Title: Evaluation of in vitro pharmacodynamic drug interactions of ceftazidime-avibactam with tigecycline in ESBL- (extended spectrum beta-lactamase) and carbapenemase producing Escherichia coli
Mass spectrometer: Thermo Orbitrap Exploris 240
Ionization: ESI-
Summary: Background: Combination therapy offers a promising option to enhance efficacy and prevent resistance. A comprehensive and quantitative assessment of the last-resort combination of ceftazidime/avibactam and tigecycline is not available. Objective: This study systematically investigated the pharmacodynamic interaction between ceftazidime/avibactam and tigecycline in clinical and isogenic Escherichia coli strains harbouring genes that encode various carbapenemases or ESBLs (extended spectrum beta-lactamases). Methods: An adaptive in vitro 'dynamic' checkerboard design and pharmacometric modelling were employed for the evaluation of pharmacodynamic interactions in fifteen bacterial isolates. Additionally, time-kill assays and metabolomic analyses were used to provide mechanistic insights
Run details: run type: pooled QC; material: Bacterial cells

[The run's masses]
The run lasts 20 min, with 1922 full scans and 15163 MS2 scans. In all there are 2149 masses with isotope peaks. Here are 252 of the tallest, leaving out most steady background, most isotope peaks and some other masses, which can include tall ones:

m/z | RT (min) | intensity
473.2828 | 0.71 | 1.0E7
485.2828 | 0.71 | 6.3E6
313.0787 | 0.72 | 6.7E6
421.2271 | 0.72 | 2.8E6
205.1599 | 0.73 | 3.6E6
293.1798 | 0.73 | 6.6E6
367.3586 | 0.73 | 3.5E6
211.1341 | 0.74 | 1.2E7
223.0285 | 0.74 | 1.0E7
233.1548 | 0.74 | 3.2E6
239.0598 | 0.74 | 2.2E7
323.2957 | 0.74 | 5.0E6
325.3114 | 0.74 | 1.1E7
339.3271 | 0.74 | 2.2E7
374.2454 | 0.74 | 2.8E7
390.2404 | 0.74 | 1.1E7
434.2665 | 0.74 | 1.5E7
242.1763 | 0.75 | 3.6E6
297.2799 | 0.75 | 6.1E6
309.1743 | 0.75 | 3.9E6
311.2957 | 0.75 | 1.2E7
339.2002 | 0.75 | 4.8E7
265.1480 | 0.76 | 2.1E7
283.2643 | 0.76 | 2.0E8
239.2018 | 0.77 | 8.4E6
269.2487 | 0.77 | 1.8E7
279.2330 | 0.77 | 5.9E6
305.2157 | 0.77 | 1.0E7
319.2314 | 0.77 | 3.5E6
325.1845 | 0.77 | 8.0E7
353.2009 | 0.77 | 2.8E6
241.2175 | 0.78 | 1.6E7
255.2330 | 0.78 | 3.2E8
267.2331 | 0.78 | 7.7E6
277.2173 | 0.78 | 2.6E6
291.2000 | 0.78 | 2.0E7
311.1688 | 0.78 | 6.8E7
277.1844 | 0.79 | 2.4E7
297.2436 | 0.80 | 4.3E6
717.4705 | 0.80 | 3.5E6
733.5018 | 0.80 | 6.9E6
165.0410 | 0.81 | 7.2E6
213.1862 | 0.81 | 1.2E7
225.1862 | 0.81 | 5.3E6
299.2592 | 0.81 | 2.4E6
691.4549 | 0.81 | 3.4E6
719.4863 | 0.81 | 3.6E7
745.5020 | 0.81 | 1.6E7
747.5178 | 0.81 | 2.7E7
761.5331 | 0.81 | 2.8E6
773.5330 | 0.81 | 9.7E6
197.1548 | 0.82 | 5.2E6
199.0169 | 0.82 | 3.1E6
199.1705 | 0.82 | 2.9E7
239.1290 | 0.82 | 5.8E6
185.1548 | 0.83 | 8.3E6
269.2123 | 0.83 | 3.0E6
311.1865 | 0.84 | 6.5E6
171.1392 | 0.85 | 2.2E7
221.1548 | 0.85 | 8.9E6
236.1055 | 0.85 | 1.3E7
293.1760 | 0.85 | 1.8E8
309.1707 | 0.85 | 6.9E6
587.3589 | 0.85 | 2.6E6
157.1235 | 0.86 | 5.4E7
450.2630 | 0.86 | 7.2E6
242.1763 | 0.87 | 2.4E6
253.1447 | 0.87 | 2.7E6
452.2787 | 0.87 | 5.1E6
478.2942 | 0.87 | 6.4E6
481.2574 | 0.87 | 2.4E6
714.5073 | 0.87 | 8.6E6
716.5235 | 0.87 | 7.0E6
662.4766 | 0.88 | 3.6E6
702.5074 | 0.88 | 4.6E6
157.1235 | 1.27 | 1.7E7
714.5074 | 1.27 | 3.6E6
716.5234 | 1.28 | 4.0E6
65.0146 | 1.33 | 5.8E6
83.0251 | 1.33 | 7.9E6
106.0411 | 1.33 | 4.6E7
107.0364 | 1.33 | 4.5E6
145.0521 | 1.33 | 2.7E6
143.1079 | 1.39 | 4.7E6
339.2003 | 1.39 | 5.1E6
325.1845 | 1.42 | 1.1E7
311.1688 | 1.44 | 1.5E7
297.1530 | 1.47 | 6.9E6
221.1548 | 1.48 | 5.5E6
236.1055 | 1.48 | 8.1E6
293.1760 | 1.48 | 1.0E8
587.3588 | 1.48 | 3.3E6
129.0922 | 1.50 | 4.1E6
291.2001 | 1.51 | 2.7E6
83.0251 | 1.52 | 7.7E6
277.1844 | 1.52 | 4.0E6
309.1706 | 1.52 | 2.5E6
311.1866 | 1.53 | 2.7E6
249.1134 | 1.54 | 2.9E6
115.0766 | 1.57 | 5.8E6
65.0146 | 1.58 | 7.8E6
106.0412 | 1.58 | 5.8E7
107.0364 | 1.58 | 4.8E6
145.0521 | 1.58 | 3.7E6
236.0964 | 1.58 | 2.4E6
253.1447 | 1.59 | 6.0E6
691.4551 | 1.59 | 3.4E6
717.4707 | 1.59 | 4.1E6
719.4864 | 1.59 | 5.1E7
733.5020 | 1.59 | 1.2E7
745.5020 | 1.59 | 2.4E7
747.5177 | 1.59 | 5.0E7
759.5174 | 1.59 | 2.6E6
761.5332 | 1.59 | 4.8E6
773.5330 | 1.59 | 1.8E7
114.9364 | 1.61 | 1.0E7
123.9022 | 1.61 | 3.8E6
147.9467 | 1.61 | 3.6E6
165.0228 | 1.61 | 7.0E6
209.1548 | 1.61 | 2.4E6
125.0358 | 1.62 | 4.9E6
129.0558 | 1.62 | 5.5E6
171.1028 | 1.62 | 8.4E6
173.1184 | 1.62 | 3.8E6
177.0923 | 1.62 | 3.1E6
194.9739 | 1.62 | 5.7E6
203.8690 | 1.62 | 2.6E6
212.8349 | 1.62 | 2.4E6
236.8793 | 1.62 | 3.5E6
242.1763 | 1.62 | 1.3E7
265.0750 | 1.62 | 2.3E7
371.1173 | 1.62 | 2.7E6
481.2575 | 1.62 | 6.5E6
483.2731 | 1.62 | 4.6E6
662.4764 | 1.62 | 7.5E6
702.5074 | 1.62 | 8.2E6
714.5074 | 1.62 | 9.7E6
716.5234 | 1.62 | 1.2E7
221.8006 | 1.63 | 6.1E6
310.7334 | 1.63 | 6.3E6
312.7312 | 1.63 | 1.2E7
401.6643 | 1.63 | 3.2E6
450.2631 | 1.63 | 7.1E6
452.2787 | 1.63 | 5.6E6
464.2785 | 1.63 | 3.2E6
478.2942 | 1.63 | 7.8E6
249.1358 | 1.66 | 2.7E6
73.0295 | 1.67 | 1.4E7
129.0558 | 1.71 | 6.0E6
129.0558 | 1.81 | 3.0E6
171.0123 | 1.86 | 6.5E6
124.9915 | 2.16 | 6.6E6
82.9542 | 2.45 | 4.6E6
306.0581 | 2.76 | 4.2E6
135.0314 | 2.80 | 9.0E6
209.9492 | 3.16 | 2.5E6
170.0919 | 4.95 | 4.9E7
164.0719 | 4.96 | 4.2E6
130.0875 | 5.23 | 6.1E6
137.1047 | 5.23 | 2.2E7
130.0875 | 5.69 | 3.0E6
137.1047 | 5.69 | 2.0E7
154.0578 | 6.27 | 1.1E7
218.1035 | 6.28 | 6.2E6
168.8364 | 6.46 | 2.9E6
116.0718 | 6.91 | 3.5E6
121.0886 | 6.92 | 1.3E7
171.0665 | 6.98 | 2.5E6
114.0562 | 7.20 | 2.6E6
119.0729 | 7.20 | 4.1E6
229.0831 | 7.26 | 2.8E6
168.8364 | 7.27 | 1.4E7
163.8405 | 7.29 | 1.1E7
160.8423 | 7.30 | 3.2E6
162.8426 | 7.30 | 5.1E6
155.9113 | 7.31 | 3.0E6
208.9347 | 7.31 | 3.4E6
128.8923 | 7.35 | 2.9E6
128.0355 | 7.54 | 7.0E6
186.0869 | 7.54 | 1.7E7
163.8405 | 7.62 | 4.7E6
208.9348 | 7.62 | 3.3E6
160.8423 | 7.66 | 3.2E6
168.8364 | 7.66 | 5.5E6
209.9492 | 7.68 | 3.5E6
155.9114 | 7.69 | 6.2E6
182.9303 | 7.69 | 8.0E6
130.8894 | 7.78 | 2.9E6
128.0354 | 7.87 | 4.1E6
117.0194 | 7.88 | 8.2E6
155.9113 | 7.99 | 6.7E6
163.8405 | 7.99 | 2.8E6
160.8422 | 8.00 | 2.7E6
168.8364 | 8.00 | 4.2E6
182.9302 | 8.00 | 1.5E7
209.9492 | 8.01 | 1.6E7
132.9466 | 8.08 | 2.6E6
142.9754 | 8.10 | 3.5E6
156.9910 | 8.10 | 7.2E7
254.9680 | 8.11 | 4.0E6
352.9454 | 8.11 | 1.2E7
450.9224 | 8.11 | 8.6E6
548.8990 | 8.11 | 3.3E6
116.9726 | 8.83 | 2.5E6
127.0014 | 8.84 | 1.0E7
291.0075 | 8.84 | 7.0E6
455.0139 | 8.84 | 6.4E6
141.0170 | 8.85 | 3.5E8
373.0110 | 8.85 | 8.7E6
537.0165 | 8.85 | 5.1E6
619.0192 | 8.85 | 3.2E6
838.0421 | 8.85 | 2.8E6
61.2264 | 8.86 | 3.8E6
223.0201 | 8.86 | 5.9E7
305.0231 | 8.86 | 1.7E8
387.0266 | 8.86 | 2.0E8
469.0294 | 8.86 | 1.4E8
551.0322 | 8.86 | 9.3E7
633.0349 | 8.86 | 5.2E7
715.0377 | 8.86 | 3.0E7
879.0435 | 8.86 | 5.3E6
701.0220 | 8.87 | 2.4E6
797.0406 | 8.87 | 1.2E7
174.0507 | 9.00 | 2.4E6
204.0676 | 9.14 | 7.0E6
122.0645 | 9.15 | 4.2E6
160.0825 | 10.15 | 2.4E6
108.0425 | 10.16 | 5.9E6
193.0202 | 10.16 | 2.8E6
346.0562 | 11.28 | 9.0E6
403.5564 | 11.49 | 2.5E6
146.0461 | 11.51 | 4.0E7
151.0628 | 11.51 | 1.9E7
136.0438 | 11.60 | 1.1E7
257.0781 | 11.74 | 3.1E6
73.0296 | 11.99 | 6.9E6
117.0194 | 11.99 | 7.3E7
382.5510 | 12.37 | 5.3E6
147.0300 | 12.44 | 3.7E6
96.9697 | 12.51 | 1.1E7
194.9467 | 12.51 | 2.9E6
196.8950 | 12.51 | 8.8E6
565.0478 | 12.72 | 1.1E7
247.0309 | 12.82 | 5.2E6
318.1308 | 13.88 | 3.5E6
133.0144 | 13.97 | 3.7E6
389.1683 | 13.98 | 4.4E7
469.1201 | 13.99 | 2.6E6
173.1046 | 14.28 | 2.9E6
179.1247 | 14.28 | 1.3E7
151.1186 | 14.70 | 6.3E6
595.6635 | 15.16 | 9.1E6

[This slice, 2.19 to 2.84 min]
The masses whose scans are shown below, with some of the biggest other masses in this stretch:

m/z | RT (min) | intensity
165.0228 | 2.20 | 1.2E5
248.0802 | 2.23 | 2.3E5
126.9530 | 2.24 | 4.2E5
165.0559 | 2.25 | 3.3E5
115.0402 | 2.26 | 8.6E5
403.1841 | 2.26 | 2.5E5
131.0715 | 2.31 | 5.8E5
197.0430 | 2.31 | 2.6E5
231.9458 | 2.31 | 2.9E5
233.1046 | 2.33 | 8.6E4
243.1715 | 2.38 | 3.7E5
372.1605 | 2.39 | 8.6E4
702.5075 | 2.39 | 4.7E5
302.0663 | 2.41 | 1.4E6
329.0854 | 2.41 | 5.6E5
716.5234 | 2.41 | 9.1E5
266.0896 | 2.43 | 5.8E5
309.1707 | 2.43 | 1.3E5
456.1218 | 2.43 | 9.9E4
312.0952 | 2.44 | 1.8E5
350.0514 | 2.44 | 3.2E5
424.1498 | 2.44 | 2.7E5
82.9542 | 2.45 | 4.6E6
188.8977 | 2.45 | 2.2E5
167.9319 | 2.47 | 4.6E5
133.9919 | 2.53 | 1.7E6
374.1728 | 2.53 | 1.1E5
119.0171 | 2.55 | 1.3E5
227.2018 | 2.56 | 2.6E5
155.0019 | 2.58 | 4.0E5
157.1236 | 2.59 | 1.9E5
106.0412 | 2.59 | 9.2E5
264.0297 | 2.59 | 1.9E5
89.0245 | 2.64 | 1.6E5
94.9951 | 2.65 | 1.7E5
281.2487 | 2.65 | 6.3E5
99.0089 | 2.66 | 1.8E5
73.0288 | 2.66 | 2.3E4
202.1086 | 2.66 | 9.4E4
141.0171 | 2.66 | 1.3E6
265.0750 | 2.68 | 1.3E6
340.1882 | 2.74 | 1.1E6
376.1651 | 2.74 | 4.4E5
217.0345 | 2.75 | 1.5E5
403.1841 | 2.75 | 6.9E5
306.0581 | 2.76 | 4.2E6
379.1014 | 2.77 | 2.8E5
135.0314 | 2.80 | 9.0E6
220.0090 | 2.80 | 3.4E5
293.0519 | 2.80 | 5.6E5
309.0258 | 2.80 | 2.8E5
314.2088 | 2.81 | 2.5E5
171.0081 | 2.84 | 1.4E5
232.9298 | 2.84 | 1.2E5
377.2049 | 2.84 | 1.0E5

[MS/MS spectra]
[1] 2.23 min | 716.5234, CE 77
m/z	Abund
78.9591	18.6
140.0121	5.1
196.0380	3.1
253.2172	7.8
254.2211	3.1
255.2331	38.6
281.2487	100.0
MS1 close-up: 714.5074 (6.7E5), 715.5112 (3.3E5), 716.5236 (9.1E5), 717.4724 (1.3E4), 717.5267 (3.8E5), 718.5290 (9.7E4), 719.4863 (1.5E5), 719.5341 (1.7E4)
Lipid: PE 16:0_18:1 (C39H76NO8P, [M-H]-). Double-bond positions are not determined.
Peaks: m/z 78.9591 O3P- | m/z 140.0121 C2H7NO4P- | m/z 253.2172 C16H29O2- | m/z 255.2331 C16H31O2- | m/z 281.2487 C18H33O2-

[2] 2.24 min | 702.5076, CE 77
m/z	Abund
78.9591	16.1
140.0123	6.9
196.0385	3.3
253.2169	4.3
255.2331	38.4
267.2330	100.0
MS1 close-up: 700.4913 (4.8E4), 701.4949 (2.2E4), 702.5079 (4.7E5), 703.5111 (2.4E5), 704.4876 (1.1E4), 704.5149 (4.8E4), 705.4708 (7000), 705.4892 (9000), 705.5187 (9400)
Level 3: PE 16:0_17:1 | C38H74NO8P | [M-H]-.
Peaks: m/z 78.9591 O3P- | m/z 140.0123 C2H7NO4P- | m/z 253.2169 C16H29O2- | m/z 255.2331 C16H31O2- | m/z 267.2330 C17H31O2-

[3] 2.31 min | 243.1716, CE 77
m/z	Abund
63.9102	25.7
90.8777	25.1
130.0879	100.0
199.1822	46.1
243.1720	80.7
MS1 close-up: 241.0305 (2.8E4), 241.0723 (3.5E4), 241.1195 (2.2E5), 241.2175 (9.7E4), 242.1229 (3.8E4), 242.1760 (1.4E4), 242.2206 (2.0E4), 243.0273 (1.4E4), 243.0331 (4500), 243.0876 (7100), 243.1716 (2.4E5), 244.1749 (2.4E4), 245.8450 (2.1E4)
C12H23N2O3-; most likely C12H24N2O3 as [M-H]-. No structure assigned. Likely class: Carboxylic acids and derivatives.
Structure candidates for C12H24N2O3 [M-H]-, most likely first: 2-(6-aminohexanoylamino)-3-methylpentanoic acid, CCC(C)C(NC(=O)CCCCCN)C(=O)O, p=0.26 | H-Leu-Ile-OH, CCC(C)C(NC(=O)C(N)CC(C)C)C(=O)O, p=0.11 | Leucylleucine, CC(C)CC(N)C(=O)NC(CC(C)C)C(=O)O, p=0.08 | H-Ile-Leu-OH, CCC(C)C(N)C(=O)NC(CC(C)C)C(=O)O, p=0.03 | not listed, p=0.52
Peaks: m/z 130.0879 C6H12NO2- (loss of C6H11NO) | m/z 199.1822 C11H23N2O- (loss of CO2) | m/z 243.1720 precursor

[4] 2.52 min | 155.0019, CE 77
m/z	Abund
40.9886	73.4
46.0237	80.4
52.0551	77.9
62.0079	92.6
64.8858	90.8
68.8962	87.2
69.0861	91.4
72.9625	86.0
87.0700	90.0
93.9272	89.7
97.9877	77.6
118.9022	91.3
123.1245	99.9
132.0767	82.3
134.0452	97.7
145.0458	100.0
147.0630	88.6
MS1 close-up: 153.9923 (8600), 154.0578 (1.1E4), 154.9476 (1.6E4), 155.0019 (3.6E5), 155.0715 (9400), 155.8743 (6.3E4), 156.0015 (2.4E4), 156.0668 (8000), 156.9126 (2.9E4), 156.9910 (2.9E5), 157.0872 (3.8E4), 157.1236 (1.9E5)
Ion formula probably C3H7O5S-. This scan alone may not settle the call. Some main peaks are unassigned, so the spectrum may be mixed.

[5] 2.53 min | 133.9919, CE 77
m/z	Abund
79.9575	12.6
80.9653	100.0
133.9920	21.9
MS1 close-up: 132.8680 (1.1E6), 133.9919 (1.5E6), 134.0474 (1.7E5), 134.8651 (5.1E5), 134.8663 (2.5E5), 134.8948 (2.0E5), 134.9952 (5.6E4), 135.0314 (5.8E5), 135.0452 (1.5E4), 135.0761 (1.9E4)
Likely 2-cyanoethanesulfonic acid, N#CCCS(=O)(=O)O (C3H5NO3S, [M-H]-). Likely class: Organic sulfonic acids and derivatives.
Structure candidates for C3H5NO3S [M-H]-, most likely first: 2-cyanoethanesulfonic acid, N#CCCS(=O)(=O)O, p=0.78 | not listed, p=0.22
Peaks: m/z 80.9653 HO3S- (loss of C3H3N) | m/z 133.9920 precursor

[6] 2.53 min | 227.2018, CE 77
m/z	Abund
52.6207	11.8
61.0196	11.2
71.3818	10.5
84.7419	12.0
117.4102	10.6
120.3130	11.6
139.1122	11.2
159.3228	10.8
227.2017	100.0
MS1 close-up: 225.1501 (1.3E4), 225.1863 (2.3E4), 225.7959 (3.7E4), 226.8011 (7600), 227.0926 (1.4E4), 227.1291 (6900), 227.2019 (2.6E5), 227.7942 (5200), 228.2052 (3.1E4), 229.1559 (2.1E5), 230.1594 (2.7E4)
Ion formula C14H27O2-; adduct and structure open. This scan alone may not settle the call.

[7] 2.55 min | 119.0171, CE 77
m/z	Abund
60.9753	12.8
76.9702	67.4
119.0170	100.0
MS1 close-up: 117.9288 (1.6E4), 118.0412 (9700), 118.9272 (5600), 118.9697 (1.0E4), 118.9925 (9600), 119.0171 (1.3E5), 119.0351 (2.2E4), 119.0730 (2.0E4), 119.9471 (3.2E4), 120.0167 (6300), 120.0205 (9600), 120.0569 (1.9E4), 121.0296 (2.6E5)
Ion formula probably C4H7O2S-. Likely class: Sulfonyls.
Peaks: m/z 60.9753 CHOS- (loss of C3H6O) | m/z 76.9702 CHO2S- (loss of C3H6) | m/z 119.0170 precursor

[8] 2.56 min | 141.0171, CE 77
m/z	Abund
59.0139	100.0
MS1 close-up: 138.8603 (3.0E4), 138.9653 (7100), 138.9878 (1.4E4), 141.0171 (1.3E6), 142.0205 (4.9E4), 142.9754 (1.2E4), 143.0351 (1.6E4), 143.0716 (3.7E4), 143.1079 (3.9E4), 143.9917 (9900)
Ion formula probably C4H6NaO4-. This ion alone may not settle the call.
Peaks: m/z 59.0139 C2H3O2- (loss of C2H3NaO2)

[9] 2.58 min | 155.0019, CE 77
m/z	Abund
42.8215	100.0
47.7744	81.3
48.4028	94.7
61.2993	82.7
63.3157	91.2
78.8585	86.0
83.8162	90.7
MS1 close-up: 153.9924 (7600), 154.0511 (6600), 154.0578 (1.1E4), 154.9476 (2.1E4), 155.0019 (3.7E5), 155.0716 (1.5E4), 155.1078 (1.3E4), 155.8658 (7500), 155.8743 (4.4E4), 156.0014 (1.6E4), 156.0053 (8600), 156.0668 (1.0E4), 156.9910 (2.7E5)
Ion formula probably C3H7O5S-. This scan alone may not settle the call. Some main peaks are unassigned, so the spectrum may be mixed.

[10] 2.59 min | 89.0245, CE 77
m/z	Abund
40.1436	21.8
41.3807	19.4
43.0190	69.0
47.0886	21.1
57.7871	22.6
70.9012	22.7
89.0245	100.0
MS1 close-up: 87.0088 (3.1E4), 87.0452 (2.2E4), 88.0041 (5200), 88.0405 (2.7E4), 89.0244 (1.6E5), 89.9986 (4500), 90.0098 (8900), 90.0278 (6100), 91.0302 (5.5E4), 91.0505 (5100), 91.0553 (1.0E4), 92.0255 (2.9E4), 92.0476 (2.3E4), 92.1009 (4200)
Ion formula C3H5O3-; adduct and structure open. This scan alone may not settle the call.

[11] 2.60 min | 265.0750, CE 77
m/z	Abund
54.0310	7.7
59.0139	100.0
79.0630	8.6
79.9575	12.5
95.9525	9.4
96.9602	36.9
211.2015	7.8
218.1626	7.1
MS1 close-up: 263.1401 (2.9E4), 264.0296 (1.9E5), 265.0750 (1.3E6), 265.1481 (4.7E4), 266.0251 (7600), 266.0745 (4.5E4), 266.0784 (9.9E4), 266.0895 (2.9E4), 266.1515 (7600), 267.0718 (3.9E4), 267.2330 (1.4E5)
Ion formula C10H17O6S-; adduct and structure open. This scan alone may not settle the call.
Peaks: m/z 59.0139 C2H3O2- | m/z 96.9602 HO4S- (loss of C10H16O2)

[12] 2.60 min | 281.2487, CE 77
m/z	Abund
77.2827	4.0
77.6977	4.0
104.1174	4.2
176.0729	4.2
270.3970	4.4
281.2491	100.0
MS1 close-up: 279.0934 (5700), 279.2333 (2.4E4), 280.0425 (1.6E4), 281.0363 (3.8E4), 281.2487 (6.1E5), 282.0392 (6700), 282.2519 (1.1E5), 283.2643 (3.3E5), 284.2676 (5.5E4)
Ion formula C18H33O2-; adduct and structure open. This scan alone may not settle the call.

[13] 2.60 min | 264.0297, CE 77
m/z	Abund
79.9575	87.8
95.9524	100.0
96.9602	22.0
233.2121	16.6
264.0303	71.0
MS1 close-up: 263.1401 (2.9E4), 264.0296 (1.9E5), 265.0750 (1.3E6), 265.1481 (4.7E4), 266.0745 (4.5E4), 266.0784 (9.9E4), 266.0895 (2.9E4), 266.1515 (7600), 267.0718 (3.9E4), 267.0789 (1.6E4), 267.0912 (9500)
Likely Avibactam, NC(=O)C1CCC2CN1C(=O)N2OS(=O)(=O)O (C7H11N3O6S, [M-H]-). Likely class: Carboxylic acids and derivatives.
Structure candidates for C7H11N3O6S [M-H]-, most likely first: Avibactam, NC(=O)C1CCC2CN1C(=O)N2OS(=O)(=O)O, p=0.80 | not listed, p=0.20
Peaks: m/z 96.9602 HO4S- hydrogen sulfate | m/z 264.0303 precursor

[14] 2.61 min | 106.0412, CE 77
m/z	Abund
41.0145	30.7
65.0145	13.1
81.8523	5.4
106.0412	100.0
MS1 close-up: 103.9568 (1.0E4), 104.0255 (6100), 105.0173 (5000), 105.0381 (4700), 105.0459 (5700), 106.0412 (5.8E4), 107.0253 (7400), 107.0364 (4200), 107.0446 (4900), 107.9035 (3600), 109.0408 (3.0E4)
C5H4N3-; most likely C5H5N3 as [M-H]-. No structure assigned.
Structure candidates for C5H5N3 [M-H]-, most likely first: 5-ethynyl-1H-imidazol-2-amine, C#Cc1cnc(N)[nH]1, p=0.11 | CC(CC#N)=NC#N (in silico), p=0.04 | not listed, p=0.85
Peaks: m/z 65.0145 C3HN2- (loss of C2H3N) | m/z 106.0412 precursor

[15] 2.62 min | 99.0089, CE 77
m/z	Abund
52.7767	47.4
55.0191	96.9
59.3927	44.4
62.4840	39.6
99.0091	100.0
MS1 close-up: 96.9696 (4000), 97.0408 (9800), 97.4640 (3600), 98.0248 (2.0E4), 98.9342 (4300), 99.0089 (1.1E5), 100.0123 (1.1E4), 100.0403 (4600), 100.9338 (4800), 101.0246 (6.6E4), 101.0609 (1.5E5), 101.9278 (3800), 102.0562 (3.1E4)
Ion formula C4H3O3-; adduct and structure open. This scan alone may not settle the call.

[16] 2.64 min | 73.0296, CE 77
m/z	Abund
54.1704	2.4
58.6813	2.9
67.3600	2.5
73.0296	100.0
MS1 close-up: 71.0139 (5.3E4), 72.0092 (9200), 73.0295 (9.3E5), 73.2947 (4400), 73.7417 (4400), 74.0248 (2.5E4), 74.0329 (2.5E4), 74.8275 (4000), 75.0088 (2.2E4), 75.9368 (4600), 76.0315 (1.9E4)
Ion formula C3H5O2-; adduct and structure open. This scan alone may not settle the call.

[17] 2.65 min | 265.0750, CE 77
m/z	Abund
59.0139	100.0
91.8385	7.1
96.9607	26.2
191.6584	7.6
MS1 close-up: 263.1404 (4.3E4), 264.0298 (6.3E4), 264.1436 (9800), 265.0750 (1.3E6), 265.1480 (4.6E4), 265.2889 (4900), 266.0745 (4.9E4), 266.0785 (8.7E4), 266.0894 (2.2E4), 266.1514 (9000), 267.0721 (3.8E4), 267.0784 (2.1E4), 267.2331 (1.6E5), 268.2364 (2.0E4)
C10H17O6S-; most likely C10H18O6S as [M-H]-. No structure assigned. This scan alone may not settle the call.
Peaks: m/z 59.0139 C2H3O2- | m/z 96.9607 HO4S- (loss of C10H16O2)

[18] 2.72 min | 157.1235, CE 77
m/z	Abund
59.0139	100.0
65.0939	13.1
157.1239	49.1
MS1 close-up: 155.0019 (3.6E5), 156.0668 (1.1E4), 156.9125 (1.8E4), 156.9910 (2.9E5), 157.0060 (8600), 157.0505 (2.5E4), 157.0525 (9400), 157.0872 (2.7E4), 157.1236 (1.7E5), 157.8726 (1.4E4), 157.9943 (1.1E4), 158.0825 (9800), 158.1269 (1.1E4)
C9H17O2-; most likely C9H18O2 as [M-H]-. No structure assigned. This scan alone may not settle the call. The spectrum may be mixed.
Structure candidates for C9H18O2 [M-H]-, most likely first: Heptyl acetate, CCCCCCCOC(C)=O, p=0.19 | not listed, p=0.81
Peaks: m/z 59.0139 C2H3O2- (loss of C7H14) | m/z 157.1239 precursor

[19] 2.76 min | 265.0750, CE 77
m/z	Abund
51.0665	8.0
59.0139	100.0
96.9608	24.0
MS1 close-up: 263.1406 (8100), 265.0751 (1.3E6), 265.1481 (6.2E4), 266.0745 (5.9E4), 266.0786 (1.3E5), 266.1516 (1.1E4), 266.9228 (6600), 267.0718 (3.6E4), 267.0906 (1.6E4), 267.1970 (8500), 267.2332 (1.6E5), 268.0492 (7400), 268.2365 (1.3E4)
C10H17O6S-; most likely C10H18O6S as [M-H]-. No structure assigned.
Peaks: m/z 59.0139 C2H3O2- | m/z 96.9608 HO4S- (loss of C10H16O2)

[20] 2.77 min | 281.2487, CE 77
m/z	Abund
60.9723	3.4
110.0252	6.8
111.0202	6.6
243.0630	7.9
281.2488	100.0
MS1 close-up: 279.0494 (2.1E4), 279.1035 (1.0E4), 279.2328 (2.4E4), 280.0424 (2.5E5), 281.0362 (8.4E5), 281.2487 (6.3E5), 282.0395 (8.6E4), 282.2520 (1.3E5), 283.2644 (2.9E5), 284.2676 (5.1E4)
Ion formula probably C18H33O2-. Possibly formed in the source. The spectrum may be mixed.

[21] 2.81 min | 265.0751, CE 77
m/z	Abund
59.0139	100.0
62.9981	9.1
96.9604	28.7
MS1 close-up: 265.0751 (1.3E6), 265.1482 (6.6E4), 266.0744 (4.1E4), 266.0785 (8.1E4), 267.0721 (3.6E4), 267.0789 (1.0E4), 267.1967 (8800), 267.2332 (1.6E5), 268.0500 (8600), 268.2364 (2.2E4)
C10H17O6S-; most likely C10H18O6S as [M-H]-. No structure assigned.
Peaks: m/z 59.0139 C2H3O2- | m/z 96.9604 HO4S- (loss of C10H16O2)

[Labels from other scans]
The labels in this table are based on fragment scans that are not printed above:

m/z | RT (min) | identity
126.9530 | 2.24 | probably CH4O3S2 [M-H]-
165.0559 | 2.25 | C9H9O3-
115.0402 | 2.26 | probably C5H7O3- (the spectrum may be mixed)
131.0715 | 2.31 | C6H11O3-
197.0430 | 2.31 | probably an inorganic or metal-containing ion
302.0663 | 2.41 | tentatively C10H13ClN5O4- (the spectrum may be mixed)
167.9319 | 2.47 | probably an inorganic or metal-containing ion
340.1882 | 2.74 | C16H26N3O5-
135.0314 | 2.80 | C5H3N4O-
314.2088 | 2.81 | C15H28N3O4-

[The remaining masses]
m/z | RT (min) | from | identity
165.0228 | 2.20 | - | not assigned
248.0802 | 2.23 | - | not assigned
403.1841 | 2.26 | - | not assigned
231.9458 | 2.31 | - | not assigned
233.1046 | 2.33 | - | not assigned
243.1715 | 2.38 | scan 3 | probably C12H24N2O3 [M-H]-
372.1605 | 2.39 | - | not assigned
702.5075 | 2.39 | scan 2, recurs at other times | PE 16:0_17:1, C38H74NO8P [M-H]- (perhaps background, or a peak's tail)
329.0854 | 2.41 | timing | probably [M+NO3]- of the molecule that gives 302.0663 (tentatively C10H13N5O4)
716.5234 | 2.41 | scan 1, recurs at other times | PE 16:0_18:1, C39H76NO8P [M-H]- (perhaps background, or a peak's tail)
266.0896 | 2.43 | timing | probably [M-H]- of the molecule that gives 302.0663 (tentatively C10H13N5O4)
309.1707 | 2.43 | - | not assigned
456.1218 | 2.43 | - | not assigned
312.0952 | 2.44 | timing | probably [M+HCOO]- of the molecule that gives 302.0663 (tentatively C10H13N5O4)
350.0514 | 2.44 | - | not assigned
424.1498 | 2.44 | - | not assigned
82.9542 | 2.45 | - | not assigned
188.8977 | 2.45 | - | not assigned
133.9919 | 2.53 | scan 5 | likely 2-cyanoethanesulfonic acid, C3H5NO3S [M-H]-
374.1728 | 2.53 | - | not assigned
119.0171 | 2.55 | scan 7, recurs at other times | tentatively C4H7O2S- (perhaps background, or a peak's tail)
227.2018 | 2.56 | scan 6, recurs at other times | probably C14H27O2- (perhaps background, or a peak's tail)
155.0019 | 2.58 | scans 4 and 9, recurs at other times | tentatively C3H7O5S- (the spectrum may be mixed) (perhaps background, or a peak's tail)
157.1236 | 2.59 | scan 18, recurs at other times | probably C9H18O2 [M-H]- (the spectrum may be mixed) (perhaps background, or a peak's tail)
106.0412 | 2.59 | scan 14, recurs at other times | probably C5H5N3 [M-H]- (perhaps background, or a peak's tail)
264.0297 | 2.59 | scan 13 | likely Avibactam, C7H11N3O6S [M-H]-
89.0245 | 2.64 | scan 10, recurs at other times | probably C3H5O3- (perhaps background, or a peak's tail)
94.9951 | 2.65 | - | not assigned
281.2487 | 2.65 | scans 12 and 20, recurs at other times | probably C18H33O2- (perhaps background, or a peak's tail)
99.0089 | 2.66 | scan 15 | probably C4H3O3-
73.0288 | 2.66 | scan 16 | probably C3H5O2-
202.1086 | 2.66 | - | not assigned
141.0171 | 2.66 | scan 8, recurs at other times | tentatively C4H6NaO4- (perhaps background, or a peak's tail)
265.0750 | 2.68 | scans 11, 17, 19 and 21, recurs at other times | probably C10H18O6S [M-H]- (perhaps background, or a peak's tail)
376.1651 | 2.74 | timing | probably [M+Cl]- of the molecule that gives 340.1882 (C16H27N3O5)
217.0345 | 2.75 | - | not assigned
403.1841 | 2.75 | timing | probably [M+NO3]- of the molecule that gives 340.1882 (C16H27N3O5)
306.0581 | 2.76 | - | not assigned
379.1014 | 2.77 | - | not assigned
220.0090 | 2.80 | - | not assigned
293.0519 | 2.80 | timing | probably [2M+Na-2H]- of the molecule that gives 135.0314 (C5H4N4O)
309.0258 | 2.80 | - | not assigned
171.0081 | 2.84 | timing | probably [M+Cl]- of the molecule that gives 135.0314 (C5H4N4O)
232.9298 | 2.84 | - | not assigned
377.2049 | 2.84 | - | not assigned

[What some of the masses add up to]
- At 2.41 min, 4 masses probably come from one molecule, C10H13N5O4: 302.0663 [M+Cl]-, 266.0896 [M-H]-, 312.0952 [M+HCOO]- and 329.0854 [M+NO3]-.
- At 2.74 min, 3 masses probably come from one molecule, C16H27N3O5: 340.1882 [M-H]-, 376.1651 [M+Cl]- and 403.1841 [M+NO3]-.
- At 2.80 min, 3 masses probably come from one molecule, C5H4N4O: 135.0314 [M-H]-, 171.0081 [M+Cl]- and 293.0519 [2M+Na-2H]-.